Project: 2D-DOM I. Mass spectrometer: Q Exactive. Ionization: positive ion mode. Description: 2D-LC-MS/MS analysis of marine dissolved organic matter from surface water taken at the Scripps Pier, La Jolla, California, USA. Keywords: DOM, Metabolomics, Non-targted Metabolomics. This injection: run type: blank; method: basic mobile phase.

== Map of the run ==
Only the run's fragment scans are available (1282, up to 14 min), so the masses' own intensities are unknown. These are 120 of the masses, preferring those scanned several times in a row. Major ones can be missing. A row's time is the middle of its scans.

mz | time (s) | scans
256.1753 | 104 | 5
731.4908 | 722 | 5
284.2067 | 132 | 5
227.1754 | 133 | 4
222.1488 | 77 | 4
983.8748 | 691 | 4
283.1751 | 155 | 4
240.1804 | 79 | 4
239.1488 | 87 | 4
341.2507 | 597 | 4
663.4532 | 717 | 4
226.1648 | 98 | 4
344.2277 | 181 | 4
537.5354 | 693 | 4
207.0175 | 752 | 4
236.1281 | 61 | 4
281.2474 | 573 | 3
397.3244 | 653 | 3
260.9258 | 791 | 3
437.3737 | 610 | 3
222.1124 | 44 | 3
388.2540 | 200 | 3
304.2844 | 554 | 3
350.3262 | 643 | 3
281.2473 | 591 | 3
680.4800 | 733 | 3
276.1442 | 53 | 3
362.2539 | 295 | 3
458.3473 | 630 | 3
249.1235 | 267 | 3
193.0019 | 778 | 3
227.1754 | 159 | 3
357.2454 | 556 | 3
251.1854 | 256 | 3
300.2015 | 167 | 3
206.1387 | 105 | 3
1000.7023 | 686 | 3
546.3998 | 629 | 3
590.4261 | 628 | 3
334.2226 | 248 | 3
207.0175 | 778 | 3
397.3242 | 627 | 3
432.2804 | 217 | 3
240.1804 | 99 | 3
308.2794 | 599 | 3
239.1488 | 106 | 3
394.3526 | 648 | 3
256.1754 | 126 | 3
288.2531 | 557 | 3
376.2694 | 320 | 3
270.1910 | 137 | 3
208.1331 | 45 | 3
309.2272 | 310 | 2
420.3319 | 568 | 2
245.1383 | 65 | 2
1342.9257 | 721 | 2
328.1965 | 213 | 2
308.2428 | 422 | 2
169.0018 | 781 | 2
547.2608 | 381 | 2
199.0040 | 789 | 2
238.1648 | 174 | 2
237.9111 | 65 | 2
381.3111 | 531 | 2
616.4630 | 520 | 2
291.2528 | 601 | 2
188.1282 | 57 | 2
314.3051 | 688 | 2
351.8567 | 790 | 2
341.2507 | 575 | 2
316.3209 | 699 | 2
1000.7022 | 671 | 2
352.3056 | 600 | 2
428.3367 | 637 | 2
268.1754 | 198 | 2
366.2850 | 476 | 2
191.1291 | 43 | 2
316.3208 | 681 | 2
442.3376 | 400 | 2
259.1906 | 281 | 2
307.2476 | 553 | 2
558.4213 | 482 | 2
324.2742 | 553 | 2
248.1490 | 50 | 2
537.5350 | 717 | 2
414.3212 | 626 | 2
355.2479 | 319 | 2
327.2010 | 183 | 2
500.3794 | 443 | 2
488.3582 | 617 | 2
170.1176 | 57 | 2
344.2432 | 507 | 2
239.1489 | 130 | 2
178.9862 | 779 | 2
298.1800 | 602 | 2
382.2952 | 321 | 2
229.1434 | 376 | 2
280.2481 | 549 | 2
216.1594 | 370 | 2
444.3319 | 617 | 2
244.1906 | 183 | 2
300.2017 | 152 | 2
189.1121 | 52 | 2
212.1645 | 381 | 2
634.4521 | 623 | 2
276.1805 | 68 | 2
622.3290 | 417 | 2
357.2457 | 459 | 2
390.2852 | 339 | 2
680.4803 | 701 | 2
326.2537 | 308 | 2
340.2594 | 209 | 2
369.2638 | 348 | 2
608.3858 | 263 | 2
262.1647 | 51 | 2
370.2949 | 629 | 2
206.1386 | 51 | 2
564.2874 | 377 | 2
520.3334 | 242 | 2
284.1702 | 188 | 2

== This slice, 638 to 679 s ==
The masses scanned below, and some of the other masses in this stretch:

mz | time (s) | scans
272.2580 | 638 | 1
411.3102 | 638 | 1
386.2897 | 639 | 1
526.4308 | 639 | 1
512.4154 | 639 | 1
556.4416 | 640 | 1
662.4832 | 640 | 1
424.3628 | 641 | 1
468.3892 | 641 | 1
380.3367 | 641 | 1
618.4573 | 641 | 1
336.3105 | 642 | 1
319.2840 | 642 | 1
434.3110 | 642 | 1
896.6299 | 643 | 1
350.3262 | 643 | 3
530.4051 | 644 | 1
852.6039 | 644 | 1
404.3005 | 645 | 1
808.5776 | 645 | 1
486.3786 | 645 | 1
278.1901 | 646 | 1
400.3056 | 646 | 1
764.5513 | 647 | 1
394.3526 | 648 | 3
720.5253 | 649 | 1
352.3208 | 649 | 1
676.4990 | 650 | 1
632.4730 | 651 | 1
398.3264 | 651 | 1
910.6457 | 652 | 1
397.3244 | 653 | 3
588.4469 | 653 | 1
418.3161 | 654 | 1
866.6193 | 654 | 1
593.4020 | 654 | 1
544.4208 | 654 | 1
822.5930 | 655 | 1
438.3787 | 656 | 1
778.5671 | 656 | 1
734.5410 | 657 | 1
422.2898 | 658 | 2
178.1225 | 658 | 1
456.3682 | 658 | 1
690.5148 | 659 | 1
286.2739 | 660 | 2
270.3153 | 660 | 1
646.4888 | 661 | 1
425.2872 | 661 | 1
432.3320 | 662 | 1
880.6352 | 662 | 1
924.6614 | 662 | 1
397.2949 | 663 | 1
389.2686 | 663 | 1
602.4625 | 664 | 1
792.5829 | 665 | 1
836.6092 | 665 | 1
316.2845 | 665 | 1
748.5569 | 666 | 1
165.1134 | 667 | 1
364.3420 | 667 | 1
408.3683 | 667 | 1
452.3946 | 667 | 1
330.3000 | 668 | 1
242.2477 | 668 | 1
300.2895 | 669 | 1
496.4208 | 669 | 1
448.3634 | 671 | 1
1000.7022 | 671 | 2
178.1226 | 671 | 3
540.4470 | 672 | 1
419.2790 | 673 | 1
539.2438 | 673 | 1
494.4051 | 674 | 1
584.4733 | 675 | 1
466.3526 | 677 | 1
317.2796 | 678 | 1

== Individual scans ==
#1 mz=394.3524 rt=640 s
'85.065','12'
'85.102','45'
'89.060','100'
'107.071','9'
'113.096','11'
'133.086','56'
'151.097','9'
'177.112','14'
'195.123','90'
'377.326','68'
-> Ion C21H48NO5+, likely [M+NH4]+ of C21H44O5; structure open. Likely class: Organooxygen compounds.
Fragment ions: 85.065 = C5H9O+ | 85.102 = C6H13+ | 107.071 = C4H11O3+ | 113.096 = C7H13O+ | 151.097 = C6H15O4+ | 195.123 = C8H19O5+ | 377.326 = C21H45O5+ (loss of NH3)
Candidates for C21H44O5 [M+NH4]+, with the chance of each: 2-[2-[2-(2-tridecoxyethoxy)ethoxy]ethoxy]ethanol, CCCCCCCCCCCCCOCCOCCOCCOCCO (39%) | 2-[2-[2-[2-(11-methyldodecoxy)ethoxy]ethoxy]ethoxy]ethanol, CC(C)CCCCCCCCCCOCCOCCOCCOCCO (11%) | CCCCCCCCCC(C)CCOCCOCCOCCOCCO (in silico) (3%) | none of these (47%)

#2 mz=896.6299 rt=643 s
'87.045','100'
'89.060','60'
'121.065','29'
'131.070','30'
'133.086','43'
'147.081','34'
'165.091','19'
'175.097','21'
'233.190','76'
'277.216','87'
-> Ion formula probably C46H90NO15+.
Fragment ions: 87.045 = C4H7O2+ | 89.060 = C4H9O2+ | 121.065 = C8H9O+ | 131.070 = C6H11O3+ | 133.086 = C6H13O3+ | 147.081 = C10H11O+ | 165.091 = C10H13O2+ | 175.097 = C8H15O4+ | 233.190 = C16H25O+ | 277.216 = C18H29O2+

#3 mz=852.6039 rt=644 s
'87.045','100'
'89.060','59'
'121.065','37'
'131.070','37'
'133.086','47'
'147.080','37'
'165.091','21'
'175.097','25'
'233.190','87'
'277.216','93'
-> Ion formula probably C44H86NO14+.
Fragment ions: 87.045 = C4H7O2+ | 89.060 = C4H9O2+ | 121.065 = C8H9O+ | 131.070 = C6H11O3+ | 133.086 = C6H13O3+ | 147.080 = C10H11O+ | 165.091 = C10H13O2+ | 175.097 = C8H15O4+ | 233.190 = C16H25O+ | 277.216 = C18H29O2+

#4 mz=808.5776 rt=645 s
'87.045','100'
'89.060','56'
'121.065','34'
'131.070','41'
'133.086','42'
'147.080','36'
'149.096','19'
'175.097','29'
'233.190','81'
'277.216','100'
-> Ion C42H82NO13+, likely [M+NH4]+ of C42H78O13; structure open.
Fragment ions: 87.045 = C4H7O2+ | 89.060 = C4H9O2+ | 121.065 = C8H9O+ | 131.070 = C6H11O3+ | 133.086 = C6H13O3+ | 147.080 = C10H11O+ | 149.096 = C10H13O+ | 175.097 = C8H15O4+ | 233.190 = C16H25O+ | 277.216 = C18H29O2+
Candidates for C42H78O13 [M+NH4]+, with the chance of each: CCCCCCCCc1ccc(OCCOCCOCCOCCOCCOCCOCCOCCOCCOCCOCCOCCOCCCC)cc1 (7%) | CC(C)CCCCC(CC(C)C)c1ccc(OCCOCCOCCOCCOCCOCCOCCOCCOCCOCCOCCOCCO)cc1 (3%) | none of these (90%)

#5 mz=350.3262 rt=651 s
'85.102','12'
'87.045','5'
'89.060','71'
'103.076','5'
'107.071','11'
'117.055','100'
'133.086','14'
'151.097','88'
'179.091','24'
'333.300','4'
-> Ion C19H44NO4+, likely [M+NH4]+ of C19H40O4; structure open. Likely class: Organooxygen compounds.
Fragment ions: 85.102 = C6H13+ | 87.045 = C4H7O2+ | 103.076 = C5H11O2+ | 107.071 = C4H11O3+ | 117.055 = C5H9O3+ | 151.097 = C6H15O4+ | 333.300 = C19H41O4+ (loss of NH3)
Candidates for C19H40O4 [M+NH4]+, with the chance of each: 2-[2-(2-tridecoxyethoxy)ethoxy]ethanol, CCCCCCCCCCCCCOCCOCCOCCO (48%) | none of these (52%)

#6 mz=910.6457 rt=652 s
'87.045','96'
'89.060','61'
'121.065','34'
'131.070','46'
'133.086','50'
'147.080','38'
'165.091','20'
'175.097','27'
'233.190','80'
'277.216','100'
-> Ion formula probably C47H92NO15+.
Fragment ions: 87.045 = C4H7O2+ | 89.060 = C4H9O2+ | 121.065 = C8H9O+ | 131.070 = C6H11O3+ | 133.086 = C6H13O3+ | 147.080 = C10H11O+ | 165.091 = C10H13O2+ | 175.097 = C8H15O4+ | 233.190 = C16H25O+ | 277.216 = C18H29O2+

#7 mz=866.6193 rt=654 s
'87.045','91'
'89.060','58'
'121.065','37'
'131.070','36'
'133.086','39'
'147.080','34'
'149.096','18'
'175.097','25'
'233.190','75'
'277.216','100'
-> Ion formula probably C45H88NO14+.
Fragment ions: 87.045 = C4H7O2+ | 89.060 = C4H9O2+ | 121.065 = C8H9O+ | 131.070 = C6H11O3+ | 133.086 = C6H13O3+ | 147.080 = C10H11O+ | 149.096 = C10H13O+ | 175.097 = C8H15O4+ | 233.190 = C16H25O+ | 277.216 = C18H29O2+

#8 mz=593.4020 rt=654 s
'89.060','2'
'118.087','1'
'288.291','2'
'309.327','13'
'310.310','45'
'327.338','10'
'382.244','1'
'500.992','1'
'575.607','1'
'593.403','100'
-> The ion is C32H58NaO8+. Another ion of the same compound would help confirm this.

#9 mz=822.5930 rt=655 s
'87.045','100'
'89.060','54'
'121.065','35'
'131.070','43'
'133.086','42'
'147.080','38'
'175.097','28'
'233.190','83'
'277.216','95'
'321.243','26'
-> Ion C43H84NO13+, likely [M+NH4]+ of C43H80O13; structure open.
Fragment ions: 87.045 = C4H7O2+ | 89.060 = C4H9O2+ | 121.065 = C8H9O+ | 131.070 = C6H11O3+ | 133.086 = C6H13O3+ | 147.080 = C10H11O+ | 175.097 = C8H15O4+ | 233.190 = C16H25O+ | 277.216 = C18H29O2+ | 321.243 = C20H33O3+

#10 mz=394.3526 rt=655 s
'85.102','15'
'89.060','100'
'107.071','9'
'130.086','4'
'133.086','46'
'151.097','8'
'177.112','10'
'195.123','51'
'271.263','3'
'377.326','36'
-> Ion C21H48NO5+, likely [M+NH4]+ of C21H44O5; structure open. Likely class: Organooxygen compounds.
Fragment ions: 85.102 = C6H13+ | 107.071 = C4H11O3+ | 151.097 = C6H15O4+ | 195.123 = C8H19O5+ | 377.326 = C21H45O5+ (loss of NH3)
Candidates for C21H44O5 [M+NH4]+, with the chance of each: 2-[2-[2-(2-tridecoxyethoxy)ethoxy]ethoxy]ethanol, CCCCCCCCCCCCCOCCOCCOCCOCCO (13%) | 2-[2-[2-(2-tridecan-7-yloxyethoxy)ethoxy]ethoxy]ethanol, CCCCCCC(CCCCCC)OCCOCCOCCOCCO (6%) | CCCCCCCCCCCC(C)OCCOCCOCCOCCO (in silico) (4%) | none of these (77%)

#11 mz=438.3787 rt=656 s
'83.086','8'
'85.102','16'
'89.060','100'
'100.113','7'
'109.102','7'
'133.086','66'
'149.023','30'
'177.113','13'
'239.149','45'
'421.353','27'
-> Ion C23H52NO6+, likely [M+NH4]+ of C23H48O6; structure open. Likely class: Organooxygen compounds.
Fragment ions: 83.086 = C6H11+ | 85.102 = C6H13+ | 109.102 = C8H13+ | 239.149 = C10H23O6+ | 421.353 = C23H49O6+ (loss of NH3)
Candidates for C23H48O6 [M+NH4]+, with the chance of each: 2-[2-[2-[2-(2-tridecoxyethoxy)ethoxy]ethoxy]ethoxy]ethanol, CCCCCCCCCCCCCOCCOCCOCCOCCOCCO (27%) | none of these (73%)

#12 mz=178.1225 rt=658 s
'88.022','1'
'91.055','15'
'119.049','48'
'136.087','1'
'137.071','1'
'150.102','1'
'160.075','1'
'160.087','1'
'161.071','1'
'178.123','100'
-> The ion is C11H16NO+.
Fragment ions: 91.055 = C7H7+ (loss of C4H9NO) | 119.049 = C8H7O+ (loss of C3H9N) | 178.123 = precursor
Candidates for C11H16NO [M]+, with the chance of each: [(E)-2-(4-hydroxyphenyl)ethenyl]-trimethylazanium, C[N+](C)(C)C=Cc1ccc(O)cc1 (12%) | trimethyl(phenacyl)azanium, C[N+](C)(C)CC(=O)c1ccccc1 (10%) | trimethyl-(4-methylbenzoyl)azanium, Cc1ccc(C(=O)[N+](C)(C)C)cc1 (6%) | (2-formylphenyl)methyl-trimethylazanium, C[N+](C)(C)Cc1ccccc1C=O (5%) | none of these (67%)

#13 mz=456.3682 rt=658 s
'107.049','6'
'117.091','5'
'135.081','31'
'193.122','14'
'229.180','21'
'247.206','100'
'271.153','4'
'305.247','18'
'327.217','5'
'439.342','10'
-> The ion is C26H50NO5+. Likely class: Benzene and substituted derivatives.
Fragment ions: 107.049 = C7H7O+ | 117.091 = C6H13O2+ | 135.081 = C9H11O+ | 193.122 = C12H17O2+ | 229.180 = C13H25O3+ | 247.206 = C17H27O+ | 327.217 = C18H31O5+ | 439.342 = C26H47O5+ (loss of NH3)

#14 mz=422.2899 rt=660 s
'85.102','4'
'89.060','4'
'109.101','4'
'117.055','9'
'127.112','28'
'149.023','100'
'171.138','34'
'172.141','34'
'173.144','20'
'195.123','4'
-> The ion is C24H40NO5+. Likely class: Benzene and substituted derivatives.
Fragment ions: 109.101 = C8H13+ | 117.055 = C5H9O3+ | 127.112 = C8H15O+ | 149.023 = C8H5O3+ | 171.138 = C10H19O2+

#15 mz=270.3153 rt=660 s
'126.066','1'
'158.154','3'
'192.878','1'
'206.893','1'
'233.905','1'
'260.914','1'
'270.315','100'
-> Ion formula probably C18H40N+.

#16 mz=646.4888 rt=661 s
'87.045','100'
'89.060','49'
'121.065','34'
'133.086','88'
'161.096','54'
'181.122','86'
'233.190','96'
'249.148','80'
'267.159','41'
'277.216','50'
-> Ion C35H68NO9+, likely [M+NH4]+ of C35H64O9; structure open.
Fragment ions: 87.045 = C4H7O2+ | 121.065 = C8H9O+ | 161.096 = C11H13O+ | 181.122 = C11H17O2+ | 233.190 = C16H25O+ | 249.148 = C15H21O3+ | 267.159 = C15H23O4+ | 277.216 = C18H29O2+

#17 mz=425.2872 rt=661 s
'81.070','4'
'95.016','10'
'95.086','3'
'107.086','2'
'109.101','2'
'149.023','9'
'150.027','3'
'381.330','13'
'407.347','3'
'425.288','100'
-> Ion formula probably C22H42NaO6+.

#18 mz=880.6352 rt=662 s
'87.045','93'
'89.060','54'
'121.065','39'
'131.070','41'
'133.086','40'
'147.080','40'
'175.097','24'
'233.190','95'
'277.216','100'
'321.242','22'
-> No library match. No formula scored well. Small ions: 147.080 C10H11O+, 133.086 C6H13O3+, 131.070 C6H11O3+, 121.065 C8H9O+, 89.060 C4H9O2+, 87.045 C4H7O2+.

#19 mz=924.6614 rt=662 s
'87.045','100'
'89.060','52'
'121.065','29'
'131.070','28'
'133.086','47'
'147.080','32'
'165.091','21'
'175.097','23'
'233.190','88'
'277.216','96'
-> Ion formula probably C48H94NO15+.
Fragment ions: 87.045 = C4H7O2+ | 89.060 = C4H9O2+ | 121.065 = C8H9O+ | 131.070 = C6H11O3+ | 133.086 = C6H13O3+ | 147.080 = C10H11O+ | 165.091 = C10H13O2+ | 175.097 = C8H15O4+ | 233.190 = C16H25O+ | 277.216 = C18H29O2+

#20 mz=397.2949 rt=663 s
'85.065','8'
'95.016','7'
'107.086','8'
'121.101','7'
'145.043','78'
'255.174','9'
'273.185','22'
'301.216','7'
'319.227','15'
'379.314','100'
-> Ion formula probably C23H41O5+. Some main peaks are unassigned, so the spectrum may be mixed.

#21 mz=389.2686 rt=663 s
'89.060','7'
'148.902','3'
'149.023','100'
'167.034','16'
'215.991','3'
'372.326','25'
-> Ion C24H37O4+, likely [M+H]+ of C24H36O4; structure open. Likely class: Benzene and substituted derivatives.
Fragment ions: 149.023 = C8H5O3+ | 167.034 = C8H7O4+
Candidates for C24H36O4 [M+H]+, with the chance of each: 4-O-(2-cyclohexylethyl) 1-O-octyl benzene-1,4-dicarboxylate, CCCCCCCCOC(=O)c1ccc(C(=O)OCCC2CCCCC2)cc1 (10%) | 2-hexadec-15-enoxycarbonylbenzoic acid, C=CCCCCCCCCCCCCCCOC(=O)c1ccccc1C(=O)O (9%) | 2-O-(2-ethylcyclohexyl) 1-O-octyl benzene-1,2-dicarboxylate, CCCCCCCCOC(=O)c1ccccc1C(=O)OC1CCCCC1CC (8%) | 2-O-(2-cyclohexylethyl) 1-O-octyl benzene-1,2-dicarboxylate, CCCCCCCCOC(=O)c1ccccc1C(=O)OCCC1CCCCC1 (3%) | none of these (70%)

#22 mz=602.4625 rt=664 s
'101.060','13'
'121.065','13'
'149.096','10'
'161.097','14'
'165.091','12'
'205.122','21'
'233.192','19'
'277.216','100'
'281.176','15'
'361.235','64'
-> Ion formula probably C33H64NO8+.
Fragment ions: 101.060 = C5H9O2+ | 121.065 = C8H9O+ | 149.096 = C10H13O+ | 161.097 = C11H13O+ | 165.091 = C10H13O2+ | 205.122 = C13H17O2+ | 277.216 = C18H29O2+ | 281.176 = C16H25O4+

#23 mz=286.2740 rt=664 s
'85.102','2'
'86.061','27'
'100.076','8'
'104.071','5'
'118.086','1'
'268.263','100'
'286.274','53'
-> Ion C17H36NO2+, likely [M+H]+ of C17H35NO2; structure open.
Fragment ions: 86.061 = C4H8NO+ | 100.076 = C5H10NO+ | 104.071 = C4H10NO2+ | 268.263 = C17H34NO+ (loss of H2O) | 286.274 = precursor

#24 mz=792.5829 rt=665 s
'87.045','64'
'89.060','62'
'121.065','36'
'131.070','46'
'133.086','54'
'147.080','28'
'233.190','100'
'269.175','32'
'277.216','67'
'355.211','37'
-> Ion C42H82NO12+, likely [M+NH4]+ of C42H78O12; structure open.
Fragment ions: 87.045 = C4H7O2+ | 121.065 = C8H9O+ | 131.070 = C6H11O3+ | 147.080 = C10H11O+ | 233.190 = C16H25O+ | 269.175 = C15H25O4+ | 277.216 = C18H29O2+ | 355.211 = C19H31O6+

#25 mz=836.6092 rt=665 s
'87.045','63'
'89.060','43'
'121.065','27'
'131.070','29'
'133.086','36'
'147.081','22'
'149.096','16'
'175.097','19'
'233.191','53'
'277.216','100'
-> Ion C44H86NO13+, likely [M+NH4]+ of C44H82O13; structure open.
Fragment ions: 87.045 = C4H7O2+ | 121.065 = C8H9O+ | 131.070 = C6H11O3+ | 147.081 = C10H11O+ | 149.096 = C10H13O+ | 175.097 = C8H15O4+ | 233.191 = C16H25O+ | 277.216 = C18H29O2+
Candidates for C44H82O13 [M+NH4]+, with the chance of each: CCCCCCCCc1ccc(OCCOCCOCCOCCOCCOCCOCCOCCOCCOCCOCCOCCOCCCCCC)cc1 (10%) | CCCCCCCCCc1ccc(OCCOCCOCCOCCOCCOCCOCCOCCOCCOCCOCCOCCOCC(C)CC)cc1 (7%) | CCCCCCOCCOCCOCCOCCOCCOCCOCCOCCOCCOCCOCCOCCOc1ccc(C(C)(C)CC(C)(C)C)cc1 (in silico) (4%) | CCCCCCCCCc1ccc(OCCOCCOCCOCCOCCOCCOCCOCCOCCOCCOCCOCCOCCCCC)cc1 (4%) | none of these (75%)

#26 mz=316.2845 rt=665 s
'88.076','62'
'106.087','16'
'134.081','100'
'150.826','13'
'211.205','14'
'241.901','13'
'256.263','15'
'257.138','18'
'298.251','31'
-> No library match. Formula candidates: C18H38NO3+, score 0.69. Top candidate: [M+H]+ of C18H37NO3. If C18H38NO3+: assigned ions: 256.263 C16H34NO+, 134.081 C5H12NO3+, 106.087 C4H12NO2+, 88.076 C4H10NO+. Neutral losses: C2H4O2 to 256.263.

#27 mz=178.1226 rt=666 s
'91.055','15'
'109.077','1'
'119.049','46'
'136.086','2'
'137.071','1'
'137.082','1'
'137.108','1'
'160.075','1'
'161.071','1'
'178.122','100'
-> The ion is C11H16NO+.
Fragment ions: 91.055 = C7H7+ (loss of C4H9NO) | 119.049 = C8H7O+ (loss of C3H9N) | 178.122 = precursor

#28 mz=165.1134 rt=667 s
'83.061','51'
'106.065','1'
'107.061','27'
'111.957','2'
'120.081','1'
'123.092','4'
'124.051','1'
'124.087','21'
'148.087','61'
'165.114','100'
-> The ion is C8H13N4+.
Fragment ions: 83.061 = C4H7N2+ (loss of C4H6N2) | 107.061 = C6H7N2+ (loss of C2H6N2) | 123.092 = C7H11N2+ (loss of CH2N2) | 124.087 = C6H10N3+ (loss of C2H3N) | 148.087 = C8H10N3+ (loss of NH3) | 165.114 = precursor

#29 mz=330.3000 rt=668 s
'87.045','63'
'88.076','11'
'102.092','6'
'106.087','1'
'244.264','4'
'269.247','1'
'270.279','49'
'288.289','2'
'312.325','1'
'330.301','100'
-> The ion is C19H40NO3+.
Fragment ions: 87.045 = C4H7O2+ | 88.076 = C4H10NO+ | 102.092 = C5H12NO+ | 244.264 = C15H34NO+ (loss of C4H6O2) | 270.279 = C17H36NO+ (loss of C2H4O2) | 330.301 = precursor
Candidates for C19H39NO3 [M+H]+, with the chance of each: CCCCCCCCCCCCCN(CCO)CCOC(C)=O (in silico) (14%) | none of these (86%)

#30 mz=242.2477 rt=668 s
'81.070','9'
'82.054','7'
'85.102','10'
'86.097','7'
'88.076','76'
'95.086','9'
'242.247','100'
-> Ion C15H32NO+, likely [M+H]+ of C15H31NO; structure open.
Fragment ions: 81.070 = C6H9+ | 85.102 = C6H13+ | 86.097 = C5H12N+ | 88.076 = C4H10NO+ | 95.086 = C7H11+ | 242.247 = precursor

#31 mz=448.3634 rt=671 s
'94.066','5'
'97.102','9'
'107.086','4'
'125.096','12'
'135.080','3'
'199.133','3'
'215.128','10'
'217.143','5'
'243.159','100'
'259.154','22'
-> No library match. Formula candidates: C24H50NO6+, score 0.75. Top candidate: [M+NH4]+ of C24H46O6. If C24H50NO6+: assigned ions: 243.159 C13H23O4+, 217.143 C11H21O4+, 215.128 C11H19O4+, 125.096 C8H13O+, 107.086 C8H11+, 97.102 C7H13+.

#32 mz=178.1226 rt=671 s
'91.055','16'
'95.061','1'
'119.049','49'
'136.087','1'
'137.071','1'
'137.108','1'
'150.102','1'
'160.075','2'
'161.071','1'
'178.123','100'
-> The ion is C11H16NO+.
Fragment ions: 91.055 = C7H7+ (loss of C4H9NO) | 119.049 = C8H7O+ (loss of C3H9N) | 178.123 = precursor

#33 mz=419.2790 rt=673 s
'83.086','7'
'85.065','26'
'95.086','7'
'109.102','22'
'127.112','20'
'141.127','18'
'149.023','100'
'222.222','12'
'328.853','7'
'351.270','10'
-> Ion C25H39O5+, likely [M+H]+ of C25H38O5; structure open.
Fragment ions: 83.086 = C6H11+ | 85.065 = C5H9O+ | 95.086 = C7H11+ | 109.102 = C8H13+ | 127.112 = C8H15O+ | 141.127 = C9H17O+ | 149.023 = C8H5O3+

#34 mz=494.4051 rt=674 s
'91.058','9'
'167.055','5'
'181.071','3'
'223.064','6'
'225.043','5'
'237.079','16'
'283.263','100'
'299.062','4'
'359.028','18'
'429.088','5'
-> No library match. Formula candidates: C26H56NO7+, score 0.20.

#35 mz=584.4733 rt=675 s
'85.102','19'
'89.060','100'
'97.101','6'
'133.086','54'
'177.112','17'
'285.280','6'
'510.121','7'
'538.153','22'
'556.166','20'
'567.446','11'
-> Ion C30H66NO9+, likely [M+NH4]+ of C30H62O9; structure open. Likely class: Organooxygen compounds.
Fragment ions: 85.102 = C6H13+ | 89.060 = C4H9O2+ | 97.101 = C7H13+ | 133.086 = C6H13O3+ | 177.112 = C8H17O4+ | 285.280 = C18H37O2+
Candidates for C30H62O9 [M+NH4]+, with the chance of each: CCCCCCCCCCCCCCOCCOCCOCCOCCOCCOCCOCCOCCO (43%) | none of these (57%)

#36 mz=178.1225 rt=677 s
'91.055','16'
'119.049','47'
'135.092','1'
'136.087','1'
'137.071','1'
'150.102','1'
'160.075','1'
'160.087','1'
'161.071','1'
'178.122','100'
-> The ion is C11H16NO+.
Fragment ions: 91.055 = C7H7+ (loss of C4H9NO) | 119.049 = C8H7O+ (loss of C3H9N) | 178.122 = precursor
Candidates for C11H16NO [M]+, with the chance of each: (2-formylphenyl)methyl-trimethylazanium, C[N+](C)(C)Cc1ccccc1C=O (20%) | (4-formylphenyl)methyl-trimethylazanium, C[N+](C)(C)Cc1ccc(C=O)cc1 (20%) | trimethyl-(2-oxo-1-phenylethyl)azanium, C[N+](C)(C)C(C=O)c1ccccc1 (5%) | trimethyl(phenacyl)azanium, C[N+](C)(C)CC(=O)c1ccccc1 (5%) | none of these (50%)

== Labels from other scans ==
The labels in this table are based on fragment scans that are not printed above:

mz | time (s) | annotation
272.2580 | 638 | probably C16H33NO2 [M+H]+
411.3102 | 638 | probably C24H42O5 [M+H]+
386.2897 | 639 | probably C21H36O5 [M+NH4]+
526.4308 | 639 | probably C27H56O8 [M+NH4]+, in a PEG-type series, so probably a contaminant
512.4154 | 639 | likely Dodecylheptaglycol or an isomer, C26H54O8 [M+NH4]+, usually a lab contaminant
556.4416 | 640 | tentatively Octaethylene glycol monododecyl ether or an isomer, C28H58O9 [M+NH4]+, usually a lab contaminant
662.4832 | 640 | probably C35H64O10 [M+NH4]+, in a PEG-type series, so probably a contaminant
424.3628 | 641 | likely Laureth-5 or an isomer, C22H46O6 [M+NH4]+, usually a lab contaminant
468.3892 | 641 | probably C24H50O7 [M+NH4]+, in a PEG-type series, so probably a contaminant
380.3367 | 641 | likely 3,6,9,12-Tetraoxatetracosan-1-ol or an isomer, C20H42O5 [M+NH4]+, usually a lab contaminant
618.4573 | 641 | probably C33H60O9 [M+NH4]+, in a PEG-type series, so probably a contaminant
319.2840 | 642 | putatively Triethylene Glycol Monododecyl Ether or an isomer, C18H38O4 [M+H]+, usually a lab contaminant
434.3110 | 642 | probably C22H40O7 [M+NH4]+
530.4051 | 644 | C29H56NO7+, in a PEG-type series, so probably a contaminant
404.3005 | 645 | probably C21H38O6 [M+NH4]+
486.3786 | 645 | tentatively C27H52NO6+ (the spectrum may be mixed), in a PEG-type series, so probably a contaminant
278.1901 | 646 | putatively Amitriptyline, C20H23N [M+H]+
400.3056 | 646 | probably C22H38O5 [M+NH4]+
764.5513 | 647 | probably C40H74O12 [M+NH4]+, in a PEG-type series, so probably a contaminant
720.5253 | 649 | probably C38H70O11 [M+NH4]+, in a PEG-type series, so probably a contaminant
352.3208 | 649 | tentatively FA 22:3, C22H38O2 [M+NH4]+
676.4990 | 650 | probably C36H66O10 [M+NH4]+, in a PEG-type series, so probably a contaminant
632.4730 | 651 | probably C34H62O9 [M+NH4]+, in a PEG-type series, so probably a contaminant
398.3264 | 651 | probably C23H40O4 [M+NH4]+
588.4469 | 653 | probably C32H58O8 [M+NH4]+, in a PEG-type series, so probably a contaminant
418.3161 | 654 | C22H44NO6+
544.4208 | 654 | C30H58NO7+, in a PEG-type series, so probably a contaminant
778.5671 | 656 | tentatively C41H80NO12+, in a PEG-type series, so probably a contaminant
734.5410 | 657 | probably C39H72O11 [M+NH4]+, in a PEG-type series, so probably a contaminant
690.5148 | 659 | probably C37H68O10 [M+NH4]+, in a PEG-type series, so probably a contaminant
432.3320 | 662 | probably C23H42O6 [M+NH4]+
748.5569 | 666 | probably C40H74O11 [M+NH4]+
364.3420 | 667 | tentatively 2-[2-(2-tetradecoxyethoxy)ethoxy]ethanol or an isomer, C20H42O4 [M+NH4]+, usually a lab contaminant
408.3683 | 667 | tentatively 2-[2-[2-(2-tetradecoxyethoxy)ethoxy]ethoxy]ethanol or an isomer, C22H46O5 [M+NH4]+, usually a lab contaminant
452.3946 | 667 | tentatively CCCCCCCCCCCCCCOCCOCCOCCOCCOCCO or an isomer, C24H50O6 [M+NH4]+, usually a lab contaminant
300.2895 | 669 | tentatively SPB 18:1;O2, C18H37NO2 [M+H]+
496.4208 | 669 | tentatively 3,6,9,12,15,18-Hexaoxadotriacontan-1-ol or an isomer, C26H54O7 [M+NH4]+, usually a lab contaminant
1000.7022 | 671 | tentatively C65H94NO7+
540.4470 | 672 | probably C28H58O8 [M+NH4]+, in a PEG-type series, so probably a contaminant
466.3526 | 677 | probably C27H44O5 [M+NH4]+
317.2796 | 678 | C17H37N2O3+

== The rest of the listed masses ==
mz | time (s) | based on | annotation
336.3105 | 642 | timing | probably [M+NH4]+ of the molecule that gives 319.2840 (putatively Triethylene Glycol Monododecyl Ether or an isomer), usually a lab contaminant
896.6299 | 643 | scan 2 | tentatively C46H90NO15+, in a PEG-type series, so probably a contaminant
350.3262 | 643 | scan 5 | probably C19H40O4 [M+NH4]+, in a PEG-type series, so probably a contaminant
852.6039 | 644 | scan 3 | tentatively C44H86NO14+, in a PEG-type series, so probably a contaminant
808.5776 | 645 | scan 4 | probably C42H78O13 [M+NH4]+, in a PEG-type series, so probably a contaminant
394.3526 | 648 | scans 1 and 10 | probably C21H44O5 [M+NH4]+, in a PEG-type series, so probably a contaminant
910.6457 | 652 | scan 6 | tentatively C47H92NO15+, in a PEG-type series, so probably a contaminant
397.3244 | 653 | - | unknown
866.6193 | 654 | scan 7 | tentatively C45H88NO14+, in a PEG-type series, so probably a contaminant
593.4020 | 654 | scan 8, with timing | probably [M+Na]+ of the molecule that gives 588.4469 (C32H58O8), in a PEG-type series, so probably a contaminant
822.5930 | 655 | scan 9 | probably C43H80O13 [M+NH4]+, in a PEG-type series, so probably a contaminant
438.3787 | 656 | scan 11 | probably C23H48O6 [M+NH4]+, in a PEG-type series, so probably a contaminant
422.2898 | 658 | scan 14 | C24H40NO5+
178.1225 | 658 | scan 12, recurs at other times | C11H16NO+ (perhaps background, or a peak's tail)
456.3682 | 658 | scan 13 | C26H50NO5+
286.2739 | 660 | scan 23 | probably C17H35NO2 [M+H]+
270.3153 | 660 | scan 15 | tentatively C18H40N+
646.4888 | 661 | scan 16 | probably C35H64O9 [M+NH4]+, in a PEG-type series, so probably a contaminant
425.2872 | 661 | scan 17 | tentatively C22H42NaO6+
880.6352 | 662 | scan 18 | unknown
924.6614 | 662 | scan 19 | tentatively C48H94NO15+
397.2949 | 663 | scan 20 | tentatively C23H41O5+ (the spectrum may be mixed)
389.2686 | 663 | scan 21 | probably C24H36O4 [M+H]+
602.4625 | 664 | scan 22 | tentatively C33H64NO8+, in a PEG-type series, so probably a contaminant
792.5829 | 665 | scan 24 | probably C42H78O12 [M+NH4]+
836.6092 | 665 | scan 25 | probably C44H82O13 [M+NH4]+
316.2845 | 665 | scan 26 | unknown
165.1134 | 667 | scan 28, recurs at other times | C8H13N4+ (perhaps background, or a peak's tail)
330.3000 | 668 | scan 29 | C19H40NO3+
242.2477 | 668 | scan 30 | probably C15H31NO [M+H]+
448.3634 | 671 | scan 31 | unknown
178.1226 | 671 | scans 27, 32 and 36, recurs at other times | C11H16NO+ (perhaps background, or a peak's tail)
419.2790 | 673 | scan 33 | probably C25H38O5 [M+H]+
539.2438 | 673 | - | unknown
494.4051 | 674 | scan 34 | unknown
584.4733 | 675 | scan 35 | probably C30H62O9 [M+NH4]+, in a PEG-type series, so probably a contaminant

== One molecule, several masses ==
- At 642 s, 2 masses probably come from one molecule, putatively Triethylene Glycol Monododecyl Ether or an isomer (C18H38O4), usually a lab contaminant: 319.2840 [M+H]+ and 336.3105 [M+NH4]+.
- At 653 s, 2 masses probably come from one molecule, C32H58O8, in a PEG-type series, so probably a contaminant: 588.4469 [M+NH4]+ and 593.4020 [M+Na]+.